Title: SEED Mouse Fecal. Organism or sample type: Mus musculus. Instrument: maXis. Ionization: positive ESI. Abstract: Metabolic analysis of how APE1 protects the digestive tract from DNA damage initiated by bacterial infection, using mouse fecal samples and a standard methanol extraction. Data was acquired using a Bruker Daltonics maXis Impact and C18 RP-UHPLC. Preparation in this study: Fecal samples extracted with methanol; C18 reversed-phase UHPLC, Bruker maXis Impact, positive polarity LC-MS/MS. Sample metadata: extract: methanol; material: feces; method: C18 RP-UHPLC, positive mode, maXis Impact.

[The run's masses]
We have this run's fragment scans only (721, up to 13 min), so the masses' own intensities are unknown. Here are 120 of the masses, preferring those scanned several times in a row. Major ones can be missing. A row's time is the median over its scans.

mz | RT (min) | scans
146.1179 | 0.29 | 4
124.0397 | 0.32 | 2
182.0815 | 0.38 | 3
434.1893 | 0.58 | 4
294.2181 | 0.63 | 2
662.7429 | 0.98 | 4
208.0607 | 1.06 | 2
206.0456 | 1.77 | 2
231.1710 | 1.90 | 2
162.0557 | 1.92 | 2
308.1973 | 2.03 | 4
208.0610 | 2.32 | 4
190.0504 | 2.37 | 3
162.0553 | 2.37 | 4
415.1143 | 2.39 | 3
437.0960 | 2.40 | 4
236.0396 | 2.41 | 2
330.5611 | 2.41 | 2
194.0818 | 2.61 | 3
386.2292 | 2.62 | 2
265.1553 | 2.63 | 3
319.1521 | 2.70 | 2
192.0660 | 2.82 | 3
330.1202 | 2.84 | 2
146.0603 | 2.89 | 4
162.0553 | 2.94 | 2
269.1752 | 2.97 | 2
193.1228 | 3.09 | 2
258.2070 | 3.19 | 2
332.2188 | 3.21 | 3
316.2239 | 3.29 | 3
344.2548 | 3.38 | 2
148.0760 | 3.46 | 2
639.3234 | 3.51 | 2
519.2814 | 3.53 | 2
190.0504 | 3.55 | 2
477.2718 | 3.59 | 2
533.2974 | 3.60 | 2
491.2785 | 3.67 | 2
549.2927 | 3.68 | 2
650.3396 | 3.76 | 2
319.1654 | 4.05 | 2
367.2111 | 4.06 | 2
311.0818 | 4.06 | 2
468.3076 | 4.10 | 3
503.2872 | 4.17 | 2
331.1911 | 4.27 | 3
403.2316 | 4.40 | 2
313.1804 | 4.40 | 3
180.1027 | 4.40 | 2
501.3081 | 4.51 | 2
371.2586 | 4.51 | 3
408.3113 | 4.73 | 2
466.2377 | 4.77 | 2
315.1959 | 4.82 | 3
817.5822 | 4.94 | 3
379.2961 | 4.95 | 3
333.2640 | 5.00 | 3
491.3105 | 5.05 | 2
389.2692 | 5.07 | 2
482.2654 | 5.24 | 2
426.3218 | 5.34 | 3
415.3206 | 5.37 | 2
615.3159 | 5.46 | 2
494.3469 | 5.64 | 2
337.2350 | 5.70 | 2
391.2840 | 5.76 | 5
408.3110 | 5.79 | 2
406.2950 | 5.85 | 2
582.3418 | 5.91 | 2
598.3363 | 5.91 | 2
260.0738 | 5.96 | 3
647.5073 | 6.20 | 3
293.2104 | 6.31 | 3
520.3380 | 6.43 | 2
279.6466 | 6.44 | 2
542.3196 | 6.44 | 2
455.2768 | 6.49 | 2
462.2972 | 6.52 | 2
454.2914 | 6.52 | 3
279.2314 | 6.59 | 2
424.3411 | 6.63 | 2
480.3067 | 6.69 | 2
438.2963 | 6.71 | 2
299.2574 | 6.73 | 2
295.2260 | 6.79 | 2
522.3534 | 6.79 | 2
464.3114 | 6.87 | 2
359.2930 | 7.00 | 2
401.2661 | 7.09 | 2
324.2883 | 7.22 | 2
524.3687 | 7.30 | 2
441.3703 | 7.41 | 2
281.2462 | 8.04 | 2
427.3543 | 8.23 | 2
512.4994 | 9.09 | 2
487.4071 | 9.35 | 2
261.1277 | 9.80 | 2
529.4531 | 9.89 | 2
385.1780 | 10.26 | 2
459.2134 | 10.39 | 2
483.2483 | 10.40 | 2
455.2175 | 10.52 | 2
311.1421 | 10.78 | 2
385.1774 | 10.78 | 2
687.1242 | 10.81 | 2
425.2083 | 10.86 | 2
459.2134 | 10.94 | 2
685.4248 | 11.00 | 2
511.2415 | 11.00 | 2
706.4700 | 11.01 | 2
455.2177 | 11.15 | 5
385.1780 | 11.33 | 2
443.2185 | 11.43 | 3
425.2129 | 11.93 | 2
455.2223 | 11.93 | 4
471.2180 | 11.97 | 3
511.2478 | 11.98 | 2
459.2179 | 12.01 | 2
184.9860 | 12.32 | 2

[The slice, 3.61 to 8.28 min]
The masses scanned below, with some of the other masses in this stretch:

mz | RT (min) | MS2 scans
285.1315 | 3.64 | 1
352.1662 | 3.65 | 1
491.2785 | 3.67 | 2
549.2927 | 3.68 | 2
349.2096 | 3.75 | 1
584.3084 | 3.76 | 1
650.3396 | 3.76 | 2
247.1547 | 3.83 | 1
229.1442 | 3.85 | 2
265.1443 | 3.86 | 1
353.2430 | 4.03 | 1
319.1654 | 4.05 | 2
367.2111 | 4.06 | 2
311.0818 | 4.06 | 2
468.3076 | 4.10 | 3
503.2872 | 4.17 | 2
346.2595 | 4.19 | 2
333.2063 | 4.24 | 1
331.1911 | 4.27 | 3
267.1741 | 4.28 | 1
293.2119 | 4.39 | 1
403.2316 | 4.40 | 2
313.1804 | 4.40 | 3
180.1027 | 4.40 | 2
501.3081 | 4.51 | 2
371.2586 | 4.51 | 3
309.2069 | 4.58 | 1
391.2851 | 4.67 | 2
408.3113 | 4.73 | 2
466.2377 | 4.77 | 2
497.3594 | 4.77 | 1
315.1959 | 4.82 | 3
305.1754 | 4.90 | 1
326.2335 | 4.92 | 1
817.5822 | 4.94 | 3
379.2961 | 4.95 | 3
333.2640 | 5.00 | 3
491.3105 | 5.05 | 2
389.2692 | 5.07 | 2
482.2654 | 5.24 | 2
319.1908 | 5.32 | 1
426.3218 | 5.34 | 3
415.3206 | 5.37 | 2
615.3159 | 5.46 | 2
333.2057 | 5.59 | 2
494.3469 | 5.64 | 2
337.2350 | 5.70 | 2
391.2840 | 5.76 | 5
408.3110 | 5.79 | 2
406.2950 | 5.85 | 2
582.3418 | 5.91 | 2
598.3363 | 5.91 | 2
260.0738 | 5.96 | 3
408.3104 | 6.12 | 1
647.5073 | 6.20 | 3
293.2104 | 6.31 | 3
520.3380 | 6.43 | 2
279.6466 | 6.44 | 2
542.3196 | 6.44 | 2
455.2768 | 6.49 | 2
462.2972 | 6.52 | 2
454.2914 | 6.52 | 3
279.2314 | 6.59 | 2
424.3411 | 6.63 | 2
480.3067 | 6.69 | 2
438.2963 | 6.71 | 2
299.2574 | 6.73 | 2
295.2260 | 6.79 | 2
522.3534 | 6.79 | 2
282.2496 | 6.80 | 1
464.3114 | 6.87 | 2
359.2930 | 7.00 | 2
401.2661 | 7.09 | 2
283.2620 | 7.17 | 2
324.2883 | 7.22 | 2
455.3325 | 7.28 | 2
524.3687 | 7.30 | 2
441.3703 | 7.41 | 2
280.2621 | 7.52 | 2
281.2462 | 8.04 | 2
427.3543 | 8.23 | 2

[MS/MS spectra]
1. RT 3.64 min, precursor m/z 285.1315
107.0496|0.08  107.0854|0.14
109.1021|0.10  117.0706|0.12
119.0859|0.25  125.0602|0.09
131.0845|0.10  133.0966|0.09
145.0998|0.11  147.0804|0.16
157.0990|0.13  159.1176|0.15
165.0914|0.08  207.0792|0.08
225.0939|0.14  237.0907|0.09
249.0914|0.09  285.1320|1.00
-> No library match. No formula scored well. Low-mass fragments fit 159.1176 C12H15+, 119.0859 C9H11+, 117.0706 C9H9+, 109.1021 C8H13+.

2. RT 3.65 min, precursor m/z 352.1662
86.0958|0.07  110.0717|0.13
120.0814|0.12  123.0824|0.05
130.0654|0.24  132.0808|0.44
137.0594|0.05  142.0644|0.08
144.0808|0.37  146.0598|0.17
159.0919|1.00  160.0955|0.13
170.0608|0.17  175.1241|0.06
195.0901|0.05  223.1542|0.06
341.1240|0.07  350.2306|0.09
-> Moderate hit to Trp-Phe, NC(Cc1c[nH]c2ccccc12)C(=O)NC(Cc1ccccc1)C(=O)O; C20H21N3O3 as [M+H]+. The formula is firmer than the structure. Belongs to Organic acids and derivatives > Carboxylic acids and derivatives.

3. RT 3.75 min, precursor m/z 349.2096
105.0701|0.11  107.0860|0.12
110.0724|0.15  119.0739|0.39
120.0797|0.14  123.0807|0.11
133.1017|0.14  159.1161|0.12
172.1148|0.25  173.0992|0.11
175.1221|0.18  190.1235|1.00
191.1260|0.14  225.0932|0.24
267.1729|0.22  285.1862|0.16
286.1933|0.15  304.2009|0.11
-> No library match. No formula scored well. Low-mass fragments fit 133.1017 C10H13+, 107.0860 C8H11+, 105.0701 C8H9+.

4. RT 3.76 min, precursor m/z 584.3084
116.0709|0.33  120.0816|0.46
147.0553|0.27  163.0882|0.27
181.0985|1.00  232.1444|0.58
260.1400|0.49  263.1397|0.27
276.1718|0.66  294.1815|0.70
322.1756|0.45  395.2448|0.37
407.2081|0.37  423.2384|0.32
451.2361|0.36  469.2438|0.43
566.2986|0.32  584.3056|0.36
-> Ion formula probably C30H42N5O7+. (p = 0.65)

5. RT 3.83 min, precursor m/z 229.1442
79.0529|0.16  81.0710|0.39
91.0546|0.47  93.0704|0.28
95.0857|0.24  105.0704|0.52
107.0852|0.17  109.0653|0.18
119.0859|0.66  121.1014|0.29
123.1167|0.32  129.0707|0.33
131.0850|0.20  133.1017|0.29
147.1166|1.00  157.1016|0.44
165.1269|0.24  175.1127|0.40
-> Ion C12H21O4+, likely [M+H]+ of C12H20O4; structure open. (p = 0.89)

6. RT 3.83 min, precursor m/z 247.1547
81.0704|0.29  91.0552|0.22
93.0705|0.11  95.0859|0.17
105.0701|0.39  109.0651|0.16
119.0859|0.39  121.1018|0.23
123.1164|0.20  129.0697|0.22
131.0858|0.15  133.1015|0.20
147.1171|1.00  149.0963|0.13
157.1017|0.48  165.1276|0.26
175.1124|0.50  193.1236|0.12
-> [M+H]+ of C12H22O5; a weak lead is 5-hydroxydodecanedioic acid, O=C(O)CCCCCCC(O)CCCC(=O)O or something close to it. (p = 0.52)

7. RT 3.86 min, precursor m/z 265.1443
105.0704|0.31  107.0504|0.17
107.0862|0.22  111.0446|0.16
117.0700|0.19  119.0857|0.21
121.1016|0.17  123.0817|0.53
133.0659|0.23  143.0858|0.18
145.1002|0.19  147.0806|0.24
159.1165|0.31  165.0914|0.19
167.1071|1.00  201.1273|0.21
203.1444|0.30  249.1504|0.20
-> Ion formula C15H21O4+; adduct and structure open. (p = 1.00)

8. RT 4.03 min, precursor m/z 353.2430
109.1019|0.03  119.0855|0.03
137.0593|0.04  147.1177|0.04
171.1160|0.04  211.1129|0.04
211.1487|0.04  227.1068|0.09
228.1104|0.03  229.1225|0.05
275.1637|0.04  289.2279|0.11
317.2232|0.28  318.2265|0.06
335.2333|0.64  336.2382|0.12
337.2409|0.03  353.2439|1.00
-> Ion C19H33N2O4+, likely [M+H]+ of C19H32N2O4; structure open. (p = 0.91) Likely class: Fatty Acyls.

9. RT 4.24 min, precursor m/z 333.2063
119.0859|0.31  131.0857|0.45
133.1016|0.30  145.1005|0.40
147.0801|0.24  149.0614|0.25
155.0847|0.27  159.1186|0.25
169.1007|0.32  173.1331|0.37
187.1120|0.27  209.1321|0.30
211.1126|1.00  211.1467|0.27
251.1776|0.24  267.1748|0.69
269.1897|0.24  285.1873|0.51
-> Ion C20H29O4+, likely [M+H]+ of C20H28O4; structure open. This scan alone may not settle the call. (p = 0.76)

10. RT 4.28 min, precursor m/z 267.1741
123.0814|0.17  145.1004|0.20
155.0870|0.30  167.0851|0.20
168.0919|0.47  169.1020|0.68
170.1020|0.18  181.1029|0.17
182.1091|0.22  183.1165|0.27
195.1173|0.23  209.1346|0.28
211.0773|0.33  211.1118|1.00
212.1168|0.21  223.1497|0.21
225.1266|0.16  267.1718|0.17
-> Ion formula probably C19H23O+. (p = 0.73)

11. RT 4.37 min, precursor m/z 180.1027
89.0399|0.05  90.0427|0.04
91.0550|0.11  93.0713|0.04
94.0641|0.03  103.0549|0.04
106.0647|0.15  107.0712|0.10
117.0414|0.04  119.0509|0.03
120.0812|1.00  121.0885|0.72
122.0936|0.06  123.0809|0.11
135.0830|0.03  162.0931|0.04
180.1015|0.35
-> Ion formula C10H14NO2+; adduct and structure open. (p = 1.00) Likely class: Pyridines and derivatives.

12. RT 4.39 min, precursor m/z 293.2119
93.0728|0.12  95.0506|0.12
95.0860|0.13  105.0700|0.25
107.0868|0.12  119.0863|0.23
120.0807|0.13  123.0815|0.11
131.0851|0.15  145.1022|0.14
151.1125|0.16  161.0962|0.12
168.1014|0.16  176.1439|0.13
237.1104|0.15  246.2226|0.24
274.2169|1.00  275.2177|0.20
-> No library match. No formula scored well. Low-mass fragments fit 145.1022 C11H13+, 119.0863 C9H11+, 107.0868 C8H11+, 95.0860 C7H11+, 95.0506 C6H7O+.

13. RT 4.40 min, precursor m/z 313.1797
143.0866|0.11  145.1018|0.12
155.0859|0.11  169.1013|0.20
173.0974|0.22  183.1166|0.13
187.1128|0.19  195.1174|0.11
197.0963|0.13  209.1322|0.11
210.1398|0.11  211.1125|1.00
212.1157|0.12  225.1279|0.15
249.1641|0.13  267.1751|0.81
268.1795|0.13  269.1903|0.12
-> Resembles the [M+H-H2O]+ spectrum of 9-hydroxy-1,4a-dimethyl-7-propan-2-yl-2,3,4,9,10,10a-hexahydrophenanthrene-1-carboxylic acid (CC(C)c1ccc2c(c1)C(O)CC1C(C)(C(=O)O)CCCC21C, m/z 299.2006); the precursor differs by +O -H2. 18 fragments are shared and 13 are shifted. Ion formula C20H25O3+. The scaffold is a hypothesis.

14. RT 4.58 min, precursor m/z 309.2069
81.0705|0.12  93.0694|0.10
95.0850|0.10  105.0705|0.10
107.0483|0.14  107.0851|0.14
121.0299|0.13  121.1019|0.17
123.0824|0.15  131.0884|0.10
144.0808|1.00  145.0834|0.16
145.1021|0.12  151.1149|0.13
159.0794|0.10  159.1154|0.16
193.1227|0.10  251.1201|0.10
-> Ion formula probably C18H29O4+. Much of the strong signal is not assigned to this ion.

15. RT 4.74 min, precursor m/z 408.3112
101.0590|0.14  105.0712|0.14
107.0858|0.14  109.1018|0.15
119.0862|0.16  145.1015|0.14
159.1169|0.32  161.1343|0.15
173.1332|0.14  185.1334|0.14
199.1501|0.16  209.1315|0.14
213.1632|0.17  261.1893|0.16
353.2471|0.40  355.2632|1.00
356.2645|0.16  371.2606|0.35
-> Ion formula C24H42NO4+; adduct and structure open. (p = 1.00). Likely class: Steroids and steroid derivatives.
Candidates for C24H38O4 [M+NH4]+, with the chance of each: Apocholic acid, CC(CCC(=O)O)C1CCC2=C3CCC4CC(O)CCC4(C)C3CC(O)C21C: 0.27; 7alpha-hydroxy-3-oxo-5beta-cholan-24-oate, CC(CCC(=O)O)C1CCC2C3C(O)CC4CC(=O)CCC4(C)C3CCC12C: 0.16; other: 0.57

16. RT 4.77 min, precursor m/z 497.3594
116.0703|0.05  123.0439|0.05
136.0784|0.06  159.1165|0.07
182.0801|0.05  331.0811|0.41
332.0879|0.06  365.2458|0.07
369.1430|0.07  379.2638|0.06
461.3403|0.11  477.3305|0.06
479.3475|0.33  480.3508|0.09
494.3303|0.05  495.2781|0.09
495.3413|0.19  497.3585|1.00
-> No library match. No formula scored well. Neutral losses: H2O to 479.3475, 2 H2O to 461.3403. Low-mass fragments fit 116.0703 C5H10NO2+.

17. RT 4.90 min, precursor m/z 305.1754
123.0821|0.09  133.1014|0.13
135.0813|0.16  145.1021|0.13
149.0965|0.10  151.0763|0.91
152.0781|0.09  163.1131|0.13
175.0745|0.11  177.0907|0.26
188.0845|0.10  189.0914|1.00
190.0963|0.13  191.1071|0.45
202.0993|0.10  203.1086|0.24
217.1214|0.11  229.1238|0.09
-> Ion formula C18H25O4+; adduct and structure open. (p = 0.97)

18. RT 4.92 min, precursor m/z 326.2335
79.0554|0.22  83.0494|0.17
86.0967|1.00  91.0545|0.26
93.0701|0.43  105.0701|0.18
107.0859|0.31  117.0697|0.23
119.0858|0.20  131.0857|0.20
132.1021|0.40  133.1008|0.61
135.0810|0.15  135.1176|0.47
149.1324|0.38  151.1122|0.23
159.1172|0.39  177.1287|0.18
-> Ion formula C18H32NO4+; adduct and structure open. (p = 1.00). Likely class: Carboxylic acids and derivatives.
Candidates for C18H31NO4 [M+H]+, with the chance of each: N-<9,10-dihydrojasmonoyl>-(S)-isoleucine, CCCCCC1C(=O)CCC1CC(=O)NC(C(=O)O)C(C)CC: 0.21; other: 0.79

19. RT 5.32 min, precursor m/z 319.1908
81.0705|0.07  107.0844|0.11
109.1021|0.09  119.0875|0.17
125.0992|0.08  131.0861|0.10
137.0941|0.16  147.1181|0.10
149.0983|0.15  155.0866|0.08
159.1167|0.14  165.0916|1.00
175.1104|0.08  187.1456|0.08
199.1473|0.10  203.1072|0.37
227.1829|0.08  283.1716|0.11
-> Ion C19H27O4+, likely [M+H]+ of C19H26O4; structure open. (p = 0.82)

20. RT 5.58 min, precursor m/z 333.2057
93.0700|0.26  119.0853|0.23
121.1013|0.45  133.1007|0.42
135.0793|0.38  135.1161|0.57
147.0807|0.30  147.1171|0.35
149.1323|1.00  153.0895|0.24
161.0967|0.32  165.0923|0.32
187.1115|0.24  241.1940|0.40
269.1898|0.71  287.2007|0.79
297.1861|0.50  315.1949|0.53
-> Ion C20H29O4+, likely [M+H]+ of C20H28O4; structure open. (p = 0.90).
Candidates for C20H28O4 [M+H]+, with the chance of each: pinusolidic acid, C=C1CCC2C(C)(C(=O)O)CCCC2(C)C1CCC1=CCOC1=O: 0.26; CC1CCC2C3(C)CCCC2(OC3=O)C1(C)CCC1=CC(=O)OC1: 0.07; other: 0.67

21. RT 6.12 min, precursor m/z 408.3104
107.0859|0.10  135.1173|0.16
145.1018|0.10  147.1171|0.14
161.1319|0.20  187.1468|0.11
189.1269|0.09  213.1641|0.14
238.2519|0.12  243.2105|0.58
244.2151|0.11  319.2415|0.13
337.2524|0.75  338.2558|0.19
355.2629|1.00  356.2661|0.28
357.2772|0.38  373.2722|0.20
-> [M+NH4]+ of C24H38O4; a weak lead is 7alpha-hydroxy-3-oxo-5beta-cholan-24-oate, CC(CCC(=O)O)C1CCC2C3C(O)CC4CC(=O)CCC4(C)C3CCC12C or something close to it. (p = 0.66). Likely class: Steroids and steroid derivatives.
Candidates for C24H38O4 [M+NH4]+, with the chance of each: 7alpha-hydroxy-3-oxo-5beta-cholan-24-oate, CC(CCC(=O)O)C1CCC2C3C(O)CC4CC(=O)CCC4(C)C3CCC12C: 0.40; 12alpha-hydroxy-3-oxo-5beta-cholan-24-oate, CC(CCC(=O)O)C1CCC2C3CCC4CC(=O)CCC4(C)C3CC(O)C12C: 0.24; 3beta-Hydroxy-11-oxo-5beta-cholan-24-oic Acid, CC(CCC(=O)O)C1CCC2C3CCC4CC(O)CCC4(C)C3C(=O)CC12C: 0.06; CC(CCC(=O)O)C1CCC2C3CC(=O)C4CC(O)CCC4(C)C3CCC12C: 0.05; other: 0.25

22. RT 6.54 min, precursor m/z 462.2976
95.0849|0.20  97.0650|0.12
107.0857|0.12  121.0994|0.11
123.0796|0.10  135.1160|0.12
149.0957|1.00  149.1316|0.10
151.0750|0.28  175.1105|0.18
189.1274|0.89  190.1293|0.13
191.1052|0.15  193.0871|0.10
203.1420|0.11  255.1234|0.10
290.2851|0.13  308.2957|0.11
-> Ion formula probably C23H45NO6P+. Another ion of the same compound would help confirm this. (p = 0.68)

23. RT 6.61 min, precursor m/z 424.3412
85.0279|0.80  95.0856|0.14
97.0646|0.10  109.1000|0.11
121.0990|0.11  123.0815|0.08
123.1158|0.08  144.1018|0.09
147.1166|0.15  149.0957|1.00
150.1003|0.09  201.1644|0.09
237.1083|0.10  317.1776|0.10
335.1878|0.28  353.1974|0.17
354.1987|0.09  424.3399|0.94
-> Ion formula C25H46NO4+; adduct and structure open. (p = 0.94) Likely class: Fatty Acyls. This scan alone may not settle the call.

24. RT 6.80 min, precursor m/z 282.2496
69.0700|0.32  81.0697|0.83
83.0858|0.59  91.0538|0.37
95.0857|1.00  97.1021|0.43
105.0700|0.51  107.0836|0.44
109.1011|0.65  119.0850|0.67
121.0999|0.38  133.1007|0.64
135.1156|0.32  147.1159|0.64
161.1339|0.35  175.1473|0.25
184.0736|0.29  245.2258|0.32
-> Ion formula probably C18H33O2+. What was isolated is the M+1 isotope of that ion. (p = 0.64)

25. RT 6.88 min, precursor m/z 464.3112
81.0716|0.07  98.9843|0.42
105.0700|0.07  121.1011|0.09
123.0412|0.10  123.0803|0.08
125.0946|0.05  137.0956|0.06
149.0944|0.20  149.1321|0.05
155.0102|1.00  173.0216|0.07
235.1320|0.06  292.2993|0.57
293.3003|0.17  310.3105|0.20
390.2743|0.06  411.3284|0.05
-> Ion formula probably C23H47NO6P+. (p = 0.59)

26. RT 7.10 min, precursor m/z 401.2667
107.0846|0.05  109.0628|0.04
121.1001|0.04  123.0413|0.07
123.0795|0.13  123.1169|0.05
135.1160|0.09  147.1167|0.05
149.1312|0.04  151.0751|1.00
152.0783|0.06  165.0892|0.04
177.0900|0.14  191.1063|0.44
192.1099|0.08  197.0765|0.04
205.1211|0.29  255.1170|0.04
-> [M+H]+ of C25H36O4; best candidate, uncertain: 11'-carboxy-gamma-tocotrienol, CC(=CCCC1(C)CCc2cc(O)c(C)c(C)c2O1)CCC=C(C)CCC(=O)O. (p = 0.56). Likely class: Prenol lipids.
Candidates for C25H36O4 [M+H]+, with the chance of each: 11'-carboxy-gamma-tocotrienol, CC(=CCCC1(C)CCc2cc(O)c(C)c(C)c2O1)CCC=C(C)CCC(=O)O: 0.56; other: 0.44

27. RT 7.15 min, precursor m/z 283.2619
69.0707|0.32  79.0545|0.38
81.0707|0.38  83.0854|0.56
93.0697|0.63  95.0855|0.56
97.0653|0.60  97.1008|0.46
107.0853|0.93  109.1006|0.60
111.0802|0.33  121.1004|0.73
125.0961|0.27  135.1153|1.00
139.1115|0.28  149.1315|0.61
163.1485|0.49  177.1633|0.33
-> Ion C18H35O2+, likely [M+H]+ of C18H34O2; structure open. (p = 0.85) Likely class: Fatty Acyls.

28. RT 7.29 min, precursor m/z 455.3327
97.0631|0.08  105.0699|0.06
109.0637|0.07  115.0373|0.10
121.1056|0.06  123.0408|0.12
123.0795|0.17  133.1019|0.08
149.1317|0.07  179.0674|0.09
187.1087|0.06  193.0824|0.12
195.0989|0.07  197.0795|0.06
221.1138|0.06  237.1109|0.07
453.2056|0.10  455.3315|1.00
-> Ion formula probably C24H48NaO6+. This scan alone may not settle the call. (p = 0.78)

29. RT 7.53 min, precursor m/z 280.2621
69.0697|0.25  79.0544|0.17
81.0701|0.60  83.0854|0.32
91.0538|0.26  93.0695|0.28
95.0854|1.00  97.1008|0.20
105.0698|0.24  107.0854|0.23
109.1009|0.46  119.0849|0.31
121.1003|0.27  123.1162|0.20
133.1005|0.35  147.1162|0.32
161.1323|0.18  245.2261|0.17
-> Probably FA 18:2 amide, C18H33NO, as [M+H]+. (p = 0.77)

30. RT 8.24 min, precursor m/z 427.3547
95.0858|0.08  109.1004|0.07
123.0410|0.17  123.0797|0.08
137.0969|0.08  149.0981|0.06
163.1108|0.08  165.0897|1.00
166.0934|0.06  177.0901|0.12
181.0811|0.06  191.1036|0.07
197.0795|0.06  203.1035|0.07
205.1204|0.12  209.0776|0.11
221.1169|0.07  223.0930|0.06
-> Ion formula probably C29H47O2+. (p = 0.56)

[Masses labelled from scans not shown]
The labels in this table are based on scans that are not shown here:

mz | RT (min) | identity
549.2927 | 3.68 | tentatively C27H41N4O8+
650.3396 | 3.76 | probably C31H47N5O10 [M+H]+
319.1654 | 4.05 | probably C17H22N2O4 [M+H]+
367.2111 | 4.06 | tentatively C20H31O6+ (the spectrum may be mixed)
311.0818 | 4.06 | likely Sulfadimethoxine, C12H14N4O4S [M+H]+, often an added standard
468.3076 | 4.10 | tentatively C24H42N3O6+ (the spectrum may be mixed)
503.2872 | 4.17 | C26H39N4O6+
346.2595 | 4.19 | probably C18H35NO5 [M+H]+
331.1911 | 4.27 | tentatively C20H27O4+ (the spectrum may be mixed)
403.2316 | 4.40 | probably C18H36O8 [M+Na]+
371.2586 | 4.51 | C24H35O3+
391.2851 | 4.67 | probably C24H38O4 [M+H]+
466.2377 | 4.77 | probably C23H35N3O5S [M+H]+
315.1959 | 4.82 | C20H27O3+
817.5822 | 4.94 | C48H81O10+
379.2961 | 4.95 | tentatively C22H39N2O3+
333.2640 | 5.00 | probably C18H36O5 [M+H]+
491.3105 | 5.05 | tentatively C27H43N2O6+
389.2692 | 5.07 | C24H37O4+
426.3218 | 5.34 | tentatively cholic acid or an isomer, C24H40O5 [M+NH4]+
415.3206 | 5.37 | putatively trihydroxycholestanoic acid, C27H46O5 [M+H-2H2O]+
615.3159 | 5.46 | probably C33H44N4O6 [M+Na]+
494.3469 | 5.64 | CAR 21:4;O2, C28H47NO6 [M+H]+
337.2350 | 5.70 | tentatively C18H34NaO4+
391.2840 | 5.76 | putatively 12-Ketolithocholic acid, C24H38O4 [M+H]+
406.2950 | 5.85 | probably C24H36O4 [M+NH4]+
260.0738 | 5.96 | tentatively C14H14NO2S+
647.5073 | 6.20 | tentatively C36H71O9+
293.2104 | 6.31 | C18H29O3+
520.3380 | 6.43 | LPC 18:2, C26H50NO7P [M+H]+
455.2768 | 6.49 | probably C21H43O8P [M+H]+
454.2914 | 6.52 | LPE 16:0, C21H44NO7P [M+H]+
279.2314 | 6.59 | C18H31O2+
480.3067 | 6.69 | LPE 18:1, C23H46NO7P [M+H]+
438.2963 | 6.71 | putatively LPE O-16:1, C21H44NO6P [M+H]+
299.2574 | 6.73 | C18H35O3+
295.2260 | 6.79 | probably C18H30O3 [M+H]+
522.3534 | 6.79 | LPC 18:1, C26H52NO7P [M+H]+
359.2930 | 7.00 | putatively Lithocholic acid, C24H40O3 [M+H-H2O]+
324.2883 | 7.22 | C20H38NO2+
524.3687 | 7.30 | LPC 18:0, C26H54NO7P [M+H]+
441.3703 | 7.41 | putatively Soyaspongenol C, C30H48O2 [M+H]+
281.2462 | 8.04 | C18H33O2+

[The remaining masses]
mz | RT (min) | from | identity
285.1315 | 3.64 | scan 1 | no label
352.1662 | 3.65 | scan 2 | tentatively Trp-Phe or an isomer, C20H21N3O3 [M+H]+
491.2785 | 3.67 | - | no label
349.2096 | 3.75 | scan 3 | no label
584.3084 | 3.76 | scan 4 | tentatively C30H42N5O7+
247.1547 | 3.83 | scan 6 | tentatively 5-hydroxydodecanedioic acid or an isomer, C12H22O5 [M+H]+
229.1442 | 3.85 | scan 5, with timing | probably [M+H-H2O]+ of the molecule that gives 247.1547 (tentatively 5-hydroxydodecanedioic acid or an isomer)
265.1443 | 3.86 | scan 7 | C15H21O4+
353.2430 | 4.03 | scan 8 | probably C19H32N2O4 [M+H]+
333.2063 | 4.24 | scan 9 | probably C20H28O4 [M+H]+
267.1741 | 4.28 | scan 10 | tentatively C19H23O+
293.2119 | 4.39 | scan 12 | no label
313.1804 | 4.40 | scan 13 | C20H25O3+
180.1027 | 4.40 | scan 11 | C10H14NO2+
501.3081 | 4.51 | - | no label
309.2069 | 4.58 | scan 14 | tentatively C18H29O4+ (the spectrum may be mixed)
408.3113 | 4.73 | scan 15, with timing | probably [M+NH4]+ of the molecule that gives 391.2851 (C24H38O4)
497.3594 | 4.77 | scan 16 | no label
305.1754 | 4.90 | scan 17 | C18H25O4+
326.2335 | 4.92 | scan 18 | C18H32NO4+
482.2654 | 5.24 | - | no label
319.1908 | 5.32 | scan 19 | probably C19H26O4 [M+H]+
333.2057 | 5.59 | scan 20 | probably C20H28O4 [M+H]+
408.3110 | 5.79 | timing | probably [M+NH4]+ of the molecule that gives 391.2840 (putatively 12-Ketolithocholic acid)
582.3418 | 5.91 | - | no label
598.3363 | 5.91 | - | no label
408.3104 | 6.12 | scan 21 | tentatively 7alpha-hydroxy-3-oxo-5beta-cholan-24-oate or an isomer, C24H38O4 [M+NH4]+
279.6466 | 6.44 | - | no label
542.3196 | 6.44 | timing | probably [M+Na]+ of the molecule that gives 520.3380 (LPC 18:2)
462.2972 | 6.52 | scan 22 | tentatively C23H45NO6P+
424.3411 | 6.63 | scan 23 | probably C25H46NO4+
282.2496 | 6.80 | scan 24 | perhaps an isotope peak of C18H33O2+
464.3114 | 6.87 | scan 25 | tentatively C23H47NO6P+
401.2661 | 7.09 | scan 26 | tentatively 11'-carboxy-gamma-tocotrienol, C25H36O4 [M+H]+
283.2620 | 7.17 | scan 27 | probably C18H34O2 [M+H]+
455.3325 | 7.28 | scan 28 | tentatively C24H48NaO6+
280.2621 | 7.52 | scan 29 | likely FA 18:2 amide, C18H33NO [M+H]+
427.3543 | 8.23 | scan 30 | tentatively C29H47O2+

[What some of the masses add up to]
- At 3.83 min, 2 masses probably come from one molecule, tentatively 5-hydroxydodecanedioic acid or an isomer (C12H22O5): 247.1547 [M+H]+ and 229.1442 [M+H-H2O]+.
- At 4.67 min, 2 masses probably come from one molecule, C24H38O4: 391.2851 [M+H]+ and 408.3113 [M+NH4]+.
- At 5.76 min, 2 masses probably come from one molecule, putatively 12-Ketolithocholic acid (C24H38O4): 391.2840 [M+H]+ and 408.3110 [M+NH4]+.
- At 6.43 min, 2 masses probably come from one molecule, LPC 18:2 (C26H50NO7P): 520.3380 [M+H]+ and 542.3196 [M+Na]+.